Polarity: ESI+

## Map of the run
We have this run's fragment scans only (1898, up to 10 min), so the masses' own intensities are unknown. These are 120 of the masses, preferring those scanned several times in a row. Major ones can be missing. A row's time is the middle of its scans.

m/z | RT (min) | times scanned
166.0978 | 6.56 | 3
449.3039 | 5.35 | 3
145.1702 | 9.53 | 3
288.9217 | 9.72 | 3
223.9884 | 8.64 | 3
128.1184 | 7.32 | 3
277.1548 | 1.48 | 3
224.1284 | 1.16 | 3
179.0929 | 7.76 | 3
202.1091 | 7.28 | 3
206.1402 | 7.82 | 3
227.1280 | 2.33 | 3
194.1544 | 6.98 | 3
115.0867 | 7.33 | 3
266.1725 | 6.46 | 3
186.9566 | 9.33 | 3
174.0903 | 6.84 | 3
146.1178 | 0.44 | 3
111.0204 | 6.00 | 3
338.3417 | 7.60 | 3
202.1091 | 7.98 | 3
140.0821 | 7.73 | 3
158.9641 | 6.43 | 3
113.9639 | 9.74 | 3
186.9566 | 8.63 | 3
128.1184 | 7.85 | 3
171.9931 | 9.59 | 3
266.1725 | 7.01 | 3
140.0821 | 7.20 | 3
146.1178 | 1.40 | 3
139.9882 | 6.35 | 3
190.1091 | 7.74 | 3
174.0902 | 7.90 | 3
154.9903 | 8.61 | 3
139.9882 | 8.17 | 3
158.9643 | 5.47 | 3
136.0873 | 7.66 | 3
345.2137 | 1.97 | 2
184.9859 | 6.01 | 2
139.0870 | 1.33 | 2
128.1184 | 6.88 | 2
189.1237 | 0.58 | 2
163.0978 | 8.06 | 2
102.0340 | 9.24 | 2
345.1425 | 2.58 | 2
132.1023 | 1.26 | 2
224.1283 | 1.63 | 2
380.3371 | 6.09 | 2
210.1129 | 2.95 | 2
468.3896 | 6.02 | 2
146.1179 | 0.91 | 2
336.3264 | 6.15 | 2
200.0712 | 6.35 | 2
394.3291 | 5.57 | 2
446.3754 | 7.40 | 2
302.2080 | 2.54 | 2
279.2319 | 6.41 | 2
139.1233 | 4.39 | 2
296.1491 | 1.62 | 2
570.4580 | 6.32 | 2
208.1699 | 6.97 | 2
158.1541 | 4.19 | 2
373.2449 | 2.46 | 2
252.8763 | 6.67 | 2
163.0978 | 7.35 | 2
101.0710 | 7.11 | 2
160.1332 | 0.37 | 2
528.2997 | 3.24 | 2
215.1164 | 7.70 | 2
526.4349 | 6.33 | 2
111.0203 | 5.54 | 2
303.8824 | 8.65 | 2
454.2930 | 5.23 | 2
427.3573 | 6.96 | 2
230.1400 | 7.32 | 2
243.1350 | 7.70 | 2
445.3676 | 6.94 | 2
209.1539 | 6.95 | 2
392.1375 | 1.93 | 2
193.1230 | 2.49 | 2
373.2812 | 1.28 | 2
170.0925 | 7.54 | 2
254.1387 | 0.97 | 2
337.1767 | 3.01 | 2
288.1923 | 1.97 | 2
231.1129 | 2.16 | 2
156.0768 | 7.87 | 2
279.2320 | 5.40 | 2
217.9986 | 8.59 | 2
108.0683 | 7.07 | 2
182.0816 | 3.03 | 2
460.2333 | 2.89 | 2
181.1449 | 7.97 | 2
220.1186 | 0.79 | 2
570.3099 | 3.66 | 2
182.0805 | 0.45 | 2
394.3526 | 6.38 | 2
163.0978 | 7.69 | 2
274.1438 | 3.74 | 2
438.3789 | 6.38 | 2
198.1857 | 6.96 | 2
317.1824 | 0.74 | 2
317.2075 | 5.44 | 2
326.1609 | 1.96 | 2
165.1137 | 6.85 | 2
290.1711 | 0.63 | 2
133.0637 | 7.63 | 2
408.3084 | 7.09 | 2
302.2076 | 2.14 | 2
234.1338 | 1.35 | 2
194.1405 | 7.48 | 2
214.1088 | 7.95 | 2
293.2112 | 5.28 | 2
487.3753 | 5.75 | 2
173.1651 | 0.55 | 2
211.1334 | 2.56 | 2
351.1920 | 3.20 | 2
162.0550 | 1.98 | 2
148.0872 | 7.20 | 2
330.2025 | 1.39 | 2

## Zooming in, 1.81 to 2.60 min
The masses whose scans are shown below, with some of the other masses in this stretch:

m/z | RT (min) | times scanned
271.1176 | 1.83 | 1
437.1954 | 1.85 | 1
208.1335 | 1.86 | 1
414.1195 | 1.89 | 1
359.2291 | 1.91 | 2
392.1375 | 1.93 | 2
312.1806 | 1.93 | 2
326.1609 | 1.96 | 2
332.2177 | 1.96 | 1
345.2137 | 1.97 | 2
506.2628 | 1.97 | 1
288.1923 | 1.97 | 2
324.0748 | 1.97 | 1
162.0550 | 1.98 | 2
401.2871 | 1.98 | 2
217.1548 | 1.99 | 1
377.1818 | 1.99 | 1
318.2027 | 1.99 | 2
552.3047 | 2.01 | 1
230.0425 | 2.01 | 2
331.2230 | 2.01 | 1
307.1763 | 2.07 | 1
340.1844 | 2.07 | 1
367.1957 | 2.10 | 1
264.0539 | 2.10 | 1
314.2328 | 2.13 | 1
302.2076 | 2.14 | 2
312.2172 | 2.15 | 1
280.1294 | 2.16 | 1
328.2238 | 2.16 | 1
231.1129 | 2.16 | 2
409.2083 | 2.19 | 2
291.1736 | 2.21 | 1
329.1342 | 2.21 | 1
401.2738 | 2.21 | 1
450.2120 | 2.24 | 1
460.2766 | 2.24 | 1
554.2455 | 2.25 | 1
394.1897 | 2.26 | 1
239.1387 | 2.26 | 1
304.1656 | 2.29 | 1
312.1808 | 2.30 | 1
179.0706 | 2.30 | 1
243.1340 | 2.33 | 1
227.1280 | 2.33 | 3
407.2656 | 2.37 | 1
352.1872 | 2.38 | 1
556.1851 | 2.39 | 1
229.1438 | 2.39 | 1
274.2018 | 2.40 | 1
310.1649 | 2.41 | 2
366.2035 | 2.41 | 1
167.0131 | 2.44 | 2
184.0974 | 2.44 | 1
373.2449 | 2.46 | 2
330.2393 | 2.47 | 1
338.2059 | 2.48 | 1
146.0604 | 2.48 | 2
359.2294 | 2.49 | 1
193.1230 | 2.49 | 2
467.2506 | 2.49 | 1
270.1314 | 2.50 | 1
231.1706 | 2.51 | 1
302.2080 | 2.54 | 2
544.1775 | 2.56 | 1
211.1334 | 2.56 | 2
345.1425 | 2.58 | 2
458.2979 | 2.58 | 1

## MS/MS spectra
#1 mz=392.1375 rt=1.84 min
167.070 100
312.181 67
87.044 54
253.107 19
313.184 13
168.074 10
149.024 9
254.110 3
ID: Neutral losses: SO3 to 312.181. Tentative formulas, best first: C16H26NO8S+ 0.57. If C16H26NO8S+: assigned ions: 312.181 C16H26NO5+, 253.107 C13H17O5+, 167.070 C9H11O3+, 149.024 C8H5O3+, 87.044 C4H7O2+. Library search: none.

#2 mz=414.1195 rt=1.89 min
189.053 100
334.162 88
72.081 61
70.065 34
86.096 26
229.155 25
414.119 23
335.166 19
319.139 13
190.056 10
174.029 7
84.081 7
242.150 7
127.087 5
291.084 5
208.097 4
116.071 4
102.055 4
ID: Neutral losses: SO3 to 334.162. Fragments with one fitting formula: 127.087 C6H11N2O+, 86.096 C5H12N+, 84.081 C5H10N+, 72.081 C4H10N+, 70.065 C4H8N+. Formula: undetermined. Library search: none.

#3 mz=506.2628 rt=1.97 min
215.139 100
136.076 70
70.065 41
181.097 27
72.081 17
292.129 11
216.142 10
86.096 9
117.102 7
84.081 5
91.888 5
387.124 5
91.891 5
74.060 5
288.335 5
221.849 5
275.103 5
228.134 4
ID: C24H36N5O7+; most likely C24H35N5O7 as [M+H]+. No structure assigned. Estimated probability 0.96.
Annotated peaks:
- m/z 70.065 C4H8N+
- m/z 72.081 C4H10N+
- m/z 74.060 C3H8NO+
- m/z 84.081 C5H10N+
- m/z 86.096 C5H12N+
- m/z 117.102 C5H13N2O+
- m/z 136.076 C8H10NO+
- m/z 181.097 C9H13N2O2+
- m/z 215.139 C10H19N2O3+
- m/z 228.134 C10H18N3O3+
- m/z 275.103 C14H15N2O4+
- m/z 292.129 C14H18N3O4+
Ranked candidates for C24H35N5O7 [M+H]+:
- CC(C)C(NC(=O)C1CCCN1C(=O)C(CCC(N)=O)NC(=O)C(N)Cc1ccc(O)cc1)C(=O)O (in silico): 0.20
- CC(C)C(NC(=O)C(CCC(N)=O)NC(=O)C(N)Cc1ccc(O)cc1)C(=O)N1CCCC1C(=O)O: 0.04
- other: 0.76

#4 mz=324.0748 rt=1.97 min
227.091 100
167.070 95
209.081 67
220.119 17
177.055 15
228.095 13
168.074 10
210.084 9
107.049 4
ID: Tentative formulas, best first: C11H18NO8S+ 0.15. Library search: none.

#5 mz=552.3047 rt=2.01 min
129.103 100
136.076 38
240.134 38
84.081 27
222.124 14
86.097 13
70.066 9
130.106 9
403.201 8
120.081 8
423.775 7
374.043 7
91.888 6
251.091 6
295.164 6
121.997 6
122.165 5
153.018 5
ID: C26H42N5O8+; most likely C26H41N5O8 as [M+H]+. No structure assigned. Estimated probability 0.94. Class: Polypeptides.
Annotated peaks:
- m/z 70.066 C4H8N+
- m/z 84.081 C5H10N+
- m/z 86.097 C5H12N+
- m/z 120.081 C8H10N+
- m/z 129.103 C6H13N2O+
- m/z 136.076 C8H10NO+
- m/z 153.018 C7H5O4+
- m/z 222.124 C11H16N3O2+
- m/z 240.134 C11H18N3O3+
- m/z 251.091 C13H15O5+
Ranked candidates for C26H41N5O8 [M+H]+:
- CCC(C)C(NC(=O)C(Cc1ccc(O)cc1)NC(=O)C(CCCCN)NC(=O)C(N)CCC(=O)O)C(=O)O (in silico): 0.06
- CC(C)CC(NC(=O)C(Cc1ccc(O)cc1)NC(=O)C(CCCCN)NC(=O)C(N)CCC(=O)O)C(=O)O (in silico): 0.05
- other: 0.89

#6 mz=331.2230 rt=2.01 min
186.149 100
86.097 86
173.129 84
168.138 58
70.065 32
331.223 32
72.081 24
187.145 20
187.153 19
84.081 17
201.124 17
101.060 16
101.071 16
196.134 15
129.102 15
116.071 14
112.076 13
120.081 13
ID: C16H31N2O5+; most likely C16H30N2O5 as [M+H]+. No structure assigned. Estimated probability 0.93. Class: Carboxylic acids and derivatives.
Annotated peaks:
- m/z 70.065 C4H8N+
- m/z 72.081 C4H10N+
- m/z 84.081 C5H10N+
- m/z 86.097 C5H12N+
- m/z 101.060 C5H9O2+
- m/z 101.071 C4H9N2O+
- m/z 112.076 C6H10NO+
- m/z 116.071 C5H10NO2+
- m/z 120.081 C8H10N+
- m/z 129.102 C6H13N2O+
- m/z 168.138 C10H18NO+
- m/z 173.129 C8H17N2O2+
- m/z 186.149 C10H20NO2+
- m/z 187.145 C9H19N2O2+
- m/z 196.134 C11H18NO2+
- m/z 201.124 C9H17N2O3+
- m/z 331.223 C16H31N2O5+ (precursor)

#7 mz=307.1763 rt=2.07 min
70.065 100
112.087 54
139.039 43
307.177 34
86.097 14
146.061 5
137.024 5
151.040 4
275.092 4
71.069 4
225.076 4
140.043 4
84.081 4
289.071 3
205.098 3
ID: Fragments with one fitting formula: 112.087 C5H10N3+, 86.097 C5H12N+, 70.065 C4H8N+. Tentative formulas, best first: C15H23N4O3+ 0.49. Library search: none.

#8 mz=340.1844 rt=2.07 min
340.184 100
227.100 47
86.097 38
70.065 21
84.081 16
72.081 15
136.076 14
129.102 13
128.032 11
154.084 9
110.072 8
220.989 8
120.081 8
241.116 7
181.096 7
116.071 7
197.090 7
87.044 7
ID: C14H27N3NaO5+; most likely C14H27N3O5 as [M+Na]+. No structure assigned. Estimated probability 0.94.
Annotated peaks:
- m/z 70.065 C4H8N+
- m/z 72.081 C4H10N+
- m/z 84.081 C5H10N+
- m/z 86.097 C5H12N+
- m/z 87.044 C4H7O2+
- m/z 110.072 C5H8N3+
- m/z 116.071 C5H10NO2+
- m/z 120.081 C8H10N+
- m/z 128.032 C3H7NNaO3+
- m/z 129.102 C6H13N2O+
- m/z 136.076 C8H10NO+
- m/z 154.084 C6H13NNaO2+
- m/z 181.096 C7H14N2NaO2+
- m/z 197.090 C7H14N2NaO3+
- m/z 227.100 C8H16N2NaO4+
- m/z 241.116 C9H18N2NaO4+ (C5H9NO lost)
- m/z 340.184 C14H27N3NaO5+ (precursor)

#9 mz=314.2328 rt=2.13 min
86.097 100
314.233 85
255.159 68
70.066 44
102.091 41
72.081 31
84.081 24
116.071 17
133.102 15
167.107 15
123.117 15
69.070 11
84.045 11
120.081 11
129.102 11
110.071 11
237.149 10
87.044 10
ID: Composition C17H32NO4+; not identified further. Estimated probability 0.95.
Annotated peaks:
- m/z 69.070 C5H9+
- m/z 70.066 C4H8N+
- m/z 72.081 C4H10N+
- m/z 84.045 C4H6NO+
- m/z 84.081 C5H10N+
- m/z 86.097 C5H12N+
- m/z 87.044 C4H7O2+
- m/z 102.091 C5H12NO+
- m/z 116.071 C5H10NO2+
- m/z 120.081 C8H10N+
- m/z 123.117 C9H15+
- m/z 133.102 C10H13+
- m/z 167.107 C10H15O2+
- m/z 237.149 C14H21O3+
- m/z 255.159 C14H23O4+ (C3H9N lost)
- m/z 314.233 C17H32NO4+ (precursor)

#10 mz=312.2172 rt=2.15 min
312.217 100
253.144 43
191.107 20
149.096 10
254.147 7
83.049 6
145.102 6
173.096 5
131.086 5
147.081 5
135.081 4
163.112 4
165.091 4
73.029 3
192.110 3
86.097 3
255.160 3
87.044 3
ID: C17H30NO4+; most likely C17H30NO4 as [M]+. No structure assigned. Estimated probability 0.95.
Annotated peaks:
- m/z 73.029 C3H5O2+
- m/z 83.049 C5H7O+
- m/z 86.097 C5H12N+
- m/z 87.044 C4H7O2+
- m/z 131.086 C10H11+
- m/z 135.081 C9H11O+
- m/z 145.102 C11H13+
- m/z 147.081 C10H11O+
- m/z 149.096 C10H13O+
- m/z 163.112 C11H15O+
- m/z 165.091 C10H13O2+
- m/z 253.144 C14H21O4+ (C3H9N lost)
- m/z 255.160 C14H23O4+ (C3H7N lost)
- m/z 312.217 C17H30NO4+ (precursor)
Ranked candidates for C17H30NO4 [M]+:
- C[N+](C)(C)CCOC(=O)CC1CCC(=O)C1CC=CCCO (in silico): 0.11
- other: 0.89

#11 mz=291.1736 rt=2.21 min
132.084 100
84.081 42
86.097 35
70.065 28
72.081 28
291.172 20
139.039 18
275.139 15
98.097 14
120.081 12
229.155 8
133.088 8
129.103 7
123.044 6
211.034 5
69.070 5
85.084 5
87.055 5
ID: C13H27N2O3S+; most likely C13H26N2O3S as [M+H]+. No structure assigned. Estimated probability 0.91. Class: Carboxylic acids and derivatives.
Annotated peaks:
- m/z 69.070 C5H9+
- m/z 70.065 C4H8N+
- m/z 72.081 C4H10N+
- m/z 84.081 C5H10N+
- m/z 86.097 C5H12N+
- m/z 87.055 C3H7N2O+
- m/z 98.097 C6H12N+
- m/z 120.081 C8H10N+
- m/z 123.044 C7H7O2+
- m/z 129.103 C6H13N2O+
- m/z 132.084 C6H14NS+
- m/z 139.039 C7H7O3+
- m/z 229.155 C11H21N2O3+ (C2H6S lost)
- m/z 291.172 C13H27N2O3S+ (precursor)

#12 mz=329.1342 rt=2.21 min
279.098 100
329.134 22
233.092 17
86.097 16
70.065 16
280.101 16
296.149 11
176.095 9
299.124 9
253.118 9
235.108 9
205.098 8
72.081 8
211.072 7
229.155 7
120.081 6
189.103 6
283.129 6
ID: C14H21N2O7+; most likely C14H20N2O7 as [M+H]+. No structure assigned. Estimated probability 0.96. Class: Carboxylic acids and derivatives.
Annotated peaks:
- m/z 70.065 C4H8N+
- m/z 72.081 C4H10N+
- m/z 86.097 C5H12N+
- m/z 120.081 C8H10N+
- m/z 189.103 C11H13N2O+
- m/z 205.098 C11H13N2O2+
- m/z 211.072 C9H11N2O4+
- m/z 229.155 C11H21N2O3+ (C3O4 lost)
- m/z 233.092 C12H13N2O3+
- m/z 235.108 C12H15N2O3+ (C2H6O4 lost)
- m/z 253.118 C12H17N2O4+ (C2H4O3 lost)
- m/z 279.098 C13H15N2O5+
- m/z 283.129 C13H19N2O5+ (CH2O2 lost)
- m/z 299.124 C13H19N2O6+ (CH2O lost)
- m/z 329.134 C14H21N2O7+ (precursor)
Ranked candidates for C14H20N2O7 [M+H]+:
- COC1=C(NC(C(=O)O)C(C)O)C=C(CO)CC1=NCC(=O)O (in silico): 0.10
- CC=C(NC1=C(OC)C(=NCC(=O)O)CC(O)(CO)C1)C(=O)O: 0.08
- other: 0.82

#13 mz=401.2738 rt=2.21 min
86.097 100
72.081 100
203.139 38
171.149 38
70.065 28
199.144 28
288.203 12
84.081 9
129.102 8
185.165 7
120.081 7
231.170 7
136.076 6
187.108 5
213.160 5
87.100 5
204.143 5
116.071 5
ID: Fragments with one fitting formula: 171.149 C9H19N2O+, 136.076 C8H10NO+, 129.102 C6H13N2O+, 120.081 C8H10N+, 86.097 C5H12N+, 84.081 C5H10N+, 72.081 C4H10N+, 70.065 C4H8N+. Formula: undetermined. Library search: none.

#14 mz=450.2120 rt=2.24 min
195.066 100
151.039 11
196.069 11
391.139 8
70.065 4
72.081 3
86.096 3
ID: C23H32NO8+; most likely C23H32NO8 as [M]+. No structure assigned. Estimated probability 0.85.
Annotated peaks:
- m/z 70.065 C4H8N+
- m/z 151.039 C8H7O3+
- m/z 195.066 C10H11O4+
- m/z 391.139 C20H23O8+ (C3H9N lost)
Ranked candidates for C23H32NO8 [M]+:
- COc1cc(C(O)C(CO)Oc2ccc(C(=O)OCC[N+](C)(C)C)cc2OC)ccc1O (in silico): 0.20
- other: 0.80

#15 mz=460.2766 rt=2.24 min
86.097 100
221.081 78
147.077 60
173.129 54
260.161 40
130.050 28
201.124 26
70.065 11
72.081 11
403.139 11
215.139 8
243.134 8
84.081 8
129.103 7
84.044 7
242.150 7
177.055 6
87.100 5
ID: C20H38N5O7+; most likely C20H37N5O7 as [M+H]+. No structure assigned. Estimated probability 0.96.
Annotated peaks:
- m/z 70.065 C4H8N+
- m/z 72.081 C4H10N+
- m/z 84.044 C4H6NO+
- m/z 84.081 C5H10N+
- m/z 86.097 C5H12N+
- m/z 129.103 C6H13N2O+
- m/z 130.050 C5H8NO3+
- m/z 147.077 C5H11N2O3+
- m/z 173.129 C8H17N2O2+
- m/z 177.055 C10H9O3+
- m/z 201.124 C9H17N2O3+
- m/z 215.139 C10H19N2O3+
- m/z 221.081 C12H13O4+
- m/z 242.150 C11H20N3O3+
- m/z 243.134 C11H19N2O4+
- m/z 260.161 C11H22N3O4+

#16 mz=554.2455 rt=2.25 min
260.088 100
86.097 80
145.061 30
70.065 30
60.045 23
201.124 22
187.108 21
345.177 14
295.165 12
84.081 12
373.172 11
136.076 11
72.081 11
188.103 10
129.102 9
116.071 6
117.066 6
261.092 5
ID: C24H36N5O10+; most likely C24H35N5O10 as [M+H]+. No structure assigned. Estimated probability 0.99. Class: Polypeptides.
Annotated peaks:
- m/z 60.045 C2H6NO+
- m/z 70.065 C4H8N+
- m/z 72.081 C4H10N+
- m/z 84.081 C5H10N+
- m/z 86.097 C5H12N+
- m/z 116.071 C5H10NO2+
- m/z 117.066 C4H9N2O2+
- m/z 129.102 C6H13N2O+
- m/z 136.076 C8H10NO+
- m/z 145.061 C5H9N2O3+
- m/z 187.108 C8H15N2O3+
- m/z 188.103 C7H14N3O3+
- m/z 201.124 C9H17N2O3+
- m/z 260.088 C9H14N3O6+
- m/z 295.165 C15H23N2O4+
- m/z 373.172 C15H25N4O7+

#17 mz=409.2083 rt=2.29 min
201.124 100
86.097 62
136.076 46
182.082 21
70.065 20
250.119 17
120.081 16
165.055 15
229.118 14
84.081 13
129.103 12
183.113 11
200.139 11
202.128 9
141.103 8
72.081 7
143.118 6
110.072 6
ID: C19H29N4O6+; most likely C19H28N4O6 as [M+H]+. No structure assigned. Estimated probability 0.97. Class: Polypeptides.
Annotated peaks:
- m/z 70.065 C4H8N+
- m/z 72.081 C4H10N+
- m/z 84.081 C5H10N+
- m/z 86.097 C5H12N+
- m/z 110.072 C5H8N3+
- m/z 120.081 C8H10N+
- m/z 129.103 C6H13N2O+
- m/z 136.076 C8H10NO+
- m/z 141.103 C7H13N2O+
- m/z 143.118 C7H15N2O+
- m/z 165.055 C9H9O3+
- m/z 182.082 C9H12NO3+
- m/z 183.113 C9H15N2O2+
- m/z 200.139 C9H18N3O2+
- m/z 201.124 C9H17N2O3+
- m/z 229.118 C10H17N2O4+
- m/z 250.119 C12H16N3O3+

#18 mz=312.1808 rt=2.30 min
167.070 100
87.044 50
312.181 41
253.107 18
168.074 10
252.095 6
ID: C16H26NO5+; most likely C16H26NO5 as [M]+. No structure assigned. Estimated probability 0.75.
Annotated peaks:
- m/z 87.044 C4H7O2+
- m/z 167.070 C9H11O3+
- m/z 253.107 C13H17O5+ (C3H9N lost)
- m/z 312.181 C16H26NO5+ (precursor)

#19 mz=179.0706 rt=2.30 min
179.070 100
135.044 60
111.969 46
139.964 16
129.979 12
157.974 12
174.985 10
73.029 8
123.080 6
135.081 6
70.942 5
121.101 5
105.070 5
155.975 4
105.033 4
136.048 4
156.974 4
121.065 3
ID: Ion formula probably C10H11O3+. May be an in-source fragment.

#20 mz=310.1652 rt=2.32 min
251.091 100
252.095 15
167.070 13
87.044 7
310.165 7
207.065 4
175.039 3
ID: C16H24NO5, seen as [M]+; assigned to Sinapine, COc1cc(C=CC(=O)OCC[N+](C)(C)C)cc(OC)c1O. Estimated probability 0.93. Class: Cinnamic acids and derivatives.
Annotated peaks:
- m/z 87.044 C4H7O2+
- m/z 167.070 C9H11O3+
- m/z 251.091 C13H15O5+ from *CCOC(=O)C=Cc1cc(OC)c(O)c(OC)c1
- m/z 310.165 C16H24NO5+ (precursor)
Ranked candidates for C16H24NO5 [M]+:
- Sinapine, COc1cc(C=CC(=O)OCC[N+](C)(C)C)cc(OC)c1O: 0.93
- other: 0.07

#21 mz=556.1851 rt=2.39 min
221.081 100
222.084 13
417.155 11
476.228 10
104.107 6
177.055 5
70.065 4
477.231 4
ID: Neutral losses: SO3 to 476.228. Fragments with one fitting formula: 104.107 C5H14NO+. Formula: undetermined. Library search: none.

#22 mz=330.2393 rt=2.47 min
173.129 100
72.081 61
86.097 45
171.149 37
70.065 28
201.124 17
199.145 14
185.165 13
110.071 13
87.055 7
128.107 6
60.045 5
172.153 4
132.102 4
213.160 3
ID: C16H32N3O4+; most likely C16H31N3O4 as [M+H]+. No structure assigned. Estimated probability 0.98.
Annotated peaks:
- m/z 60.045 C2H6NO+
- m/z 70.065 C4H8N+
- m/z 72.081 C4H10N+
- m/z 86.097 C5H12N+
- m/z 87.055 C3H7N2O+
- m/z 110.071 C5H8N3+
- m/z 128.107 C7H14NO+
- m/z 132.102 C6H14NO2+
- m/z 171.149 C9H19N2O+
- m/z 173.129 C8H17N2O2+
- m/z 185.165 C10H21N2O+
- m/z 199.145 C10H19N2O2+
- m/z 201.124 C9H17N2O3+

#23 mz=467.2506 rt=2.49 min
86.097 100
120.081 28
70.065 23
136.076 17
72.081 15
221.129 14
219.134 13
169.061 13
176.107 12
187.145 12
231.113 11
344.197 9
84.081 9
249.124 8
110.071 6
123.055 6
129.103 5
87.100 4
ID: C22H35N4O7+; most likely C22H34N4O7 as [M+H]+. No structure assigned. Estimated probability 0.97.
Annotated peaks:
- m/z 70.065 C4H8N+
- m/z 72.081 C4H10N+
- m/z 84.081 C5H10N+
- m/z 86.097 C5H12N+
- m/z 110.071 C5H8N3+
- m/z 120.081 C8H10N+
- m/z 123.055 C6H7N2O+
- m/z 129.103 C6H13N2O+
- m/z 136.076 C8H10NO+
- m/z 169.061 C7H9N2O3+
- m/z 176.107 C11H14NO+
- m/z 187.145 C9H19N2O2+
- m/z 219.134 C9H19N2O4+
- m/z 221.129 C12H17N2O2+
- m/z 231.113 C13H15N2O2+
- m/z 249.124 C13H17N2O3+
- m/z 344.197 C19H26N3O3+
Ranked candidates for C22H34N4O7 [M+H]+:
- CCC(C)C(NC(=O)C(NC(=O)C(N)Cc1ccccc1)C(C)O)C(=O)NC(CO)C(=O)O (in silico): 0.15
- other: 0.85

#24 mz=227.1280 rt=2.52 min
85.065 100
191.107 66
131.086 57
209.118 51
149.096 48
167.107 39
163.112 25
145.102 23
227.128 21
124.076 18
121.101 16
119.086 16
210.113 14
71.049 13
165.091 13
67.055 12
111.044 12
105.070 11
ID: C12H18O4, [M+H]+: 12-hydroxyjasmonic acid or an isomer (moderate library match). O=C(O)CC1CCC(=O)C1CC=CCCO.
Annotated peaks:
- m/z 67.055 C5H7+
- m/z 71.049 C4H7O+
- m/z 85.065 C5H9O+
- m/z 105.070 C8H9+
- m/z 111.044 C6H7O2+
- m/z 119.086 C9H11+
- m/z 131.086 C10H11+
- m/z 145.102 C11H13+
- m/z 149.096 C10H13O+ (C2H6O3 lost)
- m/z 163.112 C11H15O+ (CH2O2 + H2O lost)
- m/z 165.091 C10H13O2+ (C2H6O2 lost)
- m/z 167.107 C10H15O2+ (C2H4O2 lost)
- m/z 191.107 C12H15O2+ (2 H2O lost)
- m/z 209.118 C12H17O3+ (H2O lost)
- m/z 227.128 C12H19O4+ (precursor)

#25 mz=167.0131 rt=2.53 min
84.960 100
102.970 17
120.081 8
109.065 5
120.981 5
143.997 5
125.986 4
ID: Likely calcium adduct ion: CaC5H7N2O2+. Estimated probability 0.86.

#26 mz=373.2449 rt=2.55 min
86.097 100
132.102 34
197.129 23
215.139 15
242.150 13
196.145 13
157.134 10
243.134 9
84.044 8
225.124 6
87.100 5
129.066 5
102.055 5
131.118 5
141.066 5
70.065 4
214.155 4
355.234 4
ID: Tentatively Gln-Leu-Ile, CCC(C)C(NC(=O)C(CC(C)C)NC(=O)C(N)CCC(N)=O)C(=O)O or a related isomer (C17H32N4O5, [M+H]+). Estimated probability 0.51. Class: Carboxylic acids and derivatives.
Annotated peaks:
- m/z 70.065 C4H8N+
- m/z 84.044 C4H6NO+
- m/z 86.097 C5H12N+
- m/z 102.055 C4H8NO2+
- m/z 129.066 C5H9N2O2+
- m/z 131.118 C6H15N2O+
- m/z 132.102 C6H14NO2+
- m/z 141.066 C6H9N2O2+
- m/z 157.134 C8H17N2O+
- m/z 196.145 C10H18N3O+
- m/z 197.129 C10H17N2O2+
- m/z 214.155 C10H20N3O2+
- m/z 215.139 C10H19N2O3+
- m/z 225.124 C11H17N2O3+
- m/z 242.150 C11H20N3O3+
- m/z 243.134 C11H19N2O4+
- m/z 355.234 C17H31N4O4+ (H2O lost)

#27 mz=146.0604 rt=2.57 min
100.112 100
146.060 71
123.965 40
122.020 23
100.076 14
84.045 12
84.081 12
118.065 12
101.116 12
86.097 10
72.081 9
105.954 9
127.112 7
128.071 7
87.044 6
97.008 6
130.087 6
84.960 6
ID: Ion formula probably C9H8NO+. A better scan would help confirm this. Much of the strong signal is not assigned to this ion.

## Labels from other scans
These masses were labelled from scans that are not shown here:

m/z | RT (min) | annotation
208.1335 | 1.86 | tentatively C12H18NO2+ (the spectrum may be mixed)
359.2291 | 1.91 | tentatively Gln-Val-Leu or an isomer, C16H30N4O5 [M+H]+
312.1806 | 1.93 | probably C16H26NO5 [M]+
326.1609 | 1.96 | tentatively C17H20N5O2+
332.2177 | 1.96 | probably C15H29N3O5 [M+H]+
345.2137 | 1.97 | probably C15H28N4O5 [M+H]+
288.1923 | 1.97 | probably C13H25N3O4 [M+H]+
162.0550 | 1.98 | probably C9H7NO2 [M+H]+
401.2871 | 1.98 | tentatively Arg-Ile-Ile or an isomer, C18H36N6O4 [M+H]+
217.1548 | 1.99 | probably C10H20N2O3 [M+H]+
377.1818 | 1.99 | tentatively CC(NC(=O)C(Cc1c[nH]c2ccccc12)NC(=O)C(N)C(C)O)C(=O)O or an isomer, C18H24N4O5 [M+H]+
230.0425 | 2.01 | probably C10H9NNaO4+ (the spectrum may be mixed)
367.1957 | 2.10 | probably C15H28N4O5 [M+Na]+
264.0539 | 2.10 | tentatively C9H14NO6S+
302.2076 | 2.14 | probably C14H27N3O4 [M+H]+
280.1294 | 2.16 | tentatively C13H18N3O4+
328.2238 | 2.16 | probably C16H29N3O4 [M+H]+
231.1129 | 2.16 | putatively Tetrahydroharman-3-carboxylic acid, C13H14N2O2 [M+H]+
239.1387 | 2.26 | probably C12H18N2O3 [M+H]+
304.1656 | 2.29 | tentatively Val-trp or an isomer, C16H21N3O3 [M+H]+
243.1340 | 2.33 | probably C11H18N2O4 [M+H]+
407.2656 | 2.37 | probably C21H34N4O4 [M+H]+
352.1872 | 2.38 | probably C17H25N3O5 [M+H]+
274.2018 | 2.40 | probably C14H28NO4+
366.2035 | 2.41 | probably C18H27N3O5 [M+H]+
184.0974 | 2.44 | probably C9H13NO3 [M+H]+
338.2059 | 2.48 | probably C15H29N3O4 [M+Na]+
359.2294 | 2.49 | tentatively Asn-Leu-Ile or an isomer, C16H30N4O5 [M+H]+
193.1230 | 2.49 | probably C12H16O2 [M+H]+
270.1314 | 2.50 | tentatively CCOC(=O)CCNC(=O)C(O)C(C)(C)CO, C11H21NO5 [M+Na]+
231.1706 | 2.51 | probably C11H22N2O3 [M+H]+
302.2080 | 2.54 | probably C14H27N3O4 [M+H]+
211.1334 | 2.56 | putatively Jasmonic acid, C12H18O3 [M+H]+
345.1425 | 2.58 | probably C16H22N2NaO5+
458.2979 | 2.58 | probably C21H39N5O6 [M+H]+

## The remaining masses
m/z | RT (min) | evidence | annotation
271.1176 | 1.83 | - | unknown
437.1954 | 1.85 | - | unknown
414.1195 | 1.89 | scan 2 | unknown
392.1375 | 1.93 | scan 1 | unknown
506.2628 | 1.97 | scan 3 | probably C24H35N5O7 [M+H]+
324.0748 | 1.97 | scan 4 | unknown
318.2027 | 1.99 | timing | probably [M+H]+ of the molecule that gives 340.1844 (C14H27N3O5)
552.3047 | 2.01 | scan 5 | probably C26H41N5O8 [M+H]+
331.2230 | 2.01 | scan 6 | probably C16H30N2O5 [M+H]+
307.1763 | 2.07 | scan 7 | unknown
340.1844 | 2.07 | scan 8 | probably C14H27N3O5 [M+Na]+
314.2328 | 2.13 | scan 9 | C17H32NO4+
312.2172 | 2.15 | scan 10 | probably C17H30NO4 [M]+
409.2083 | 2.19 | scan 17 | probably C19H28N4O6 [M+H]+
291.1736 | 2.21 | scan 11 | probably C13H26N2O3S [M+H]+
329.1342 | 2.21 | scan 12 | probably C14H20N2O7 [M+H]+
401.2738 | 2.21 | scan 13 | unknown
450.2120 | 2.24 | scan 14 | probably C23H32NO8 [M]+
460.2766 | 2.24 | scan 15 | probably C20H37N5O7 [M+H]+
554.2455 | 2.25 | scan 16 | probably C24H35N5O10 [M+H]+
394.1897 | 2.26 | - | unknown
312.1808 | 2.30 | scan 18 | probably C16H26NO5 [M]+
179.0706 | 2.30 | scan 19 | tentatively C10H11O3+
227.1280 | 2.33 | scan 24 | tentatively 12-hydroxyjasmonic acid or an isomer, C12H18O4 [M+H]+
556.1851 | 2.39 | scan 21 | unknown
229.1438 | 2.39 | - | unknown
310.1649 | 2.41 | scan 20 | Sinapine, C16H24NO5 [M]+
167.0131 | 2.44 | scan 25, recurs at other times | probably a calcium adduct ion (perhaps background, or a peak's tail)
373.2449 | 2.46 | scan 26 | tentatively Gln-Leu-Ile or an isomer, C17H32N4O5 [M+H]+
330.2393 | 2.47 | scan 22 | probably C16H31N3O4 [M+H]+
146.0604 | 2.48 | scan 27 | tentatively C9H8NO+ (the spectrum may be mixed)
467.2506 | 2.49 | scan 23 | probably C22H34N4O7 [M+H]+
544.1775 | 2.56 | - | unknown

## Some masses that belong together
- At 2.07 min, 2 masses probably come from one molecule, C14H27N3O5: 340.1844 [M+Na]+ and 318.2027 [M+H]+.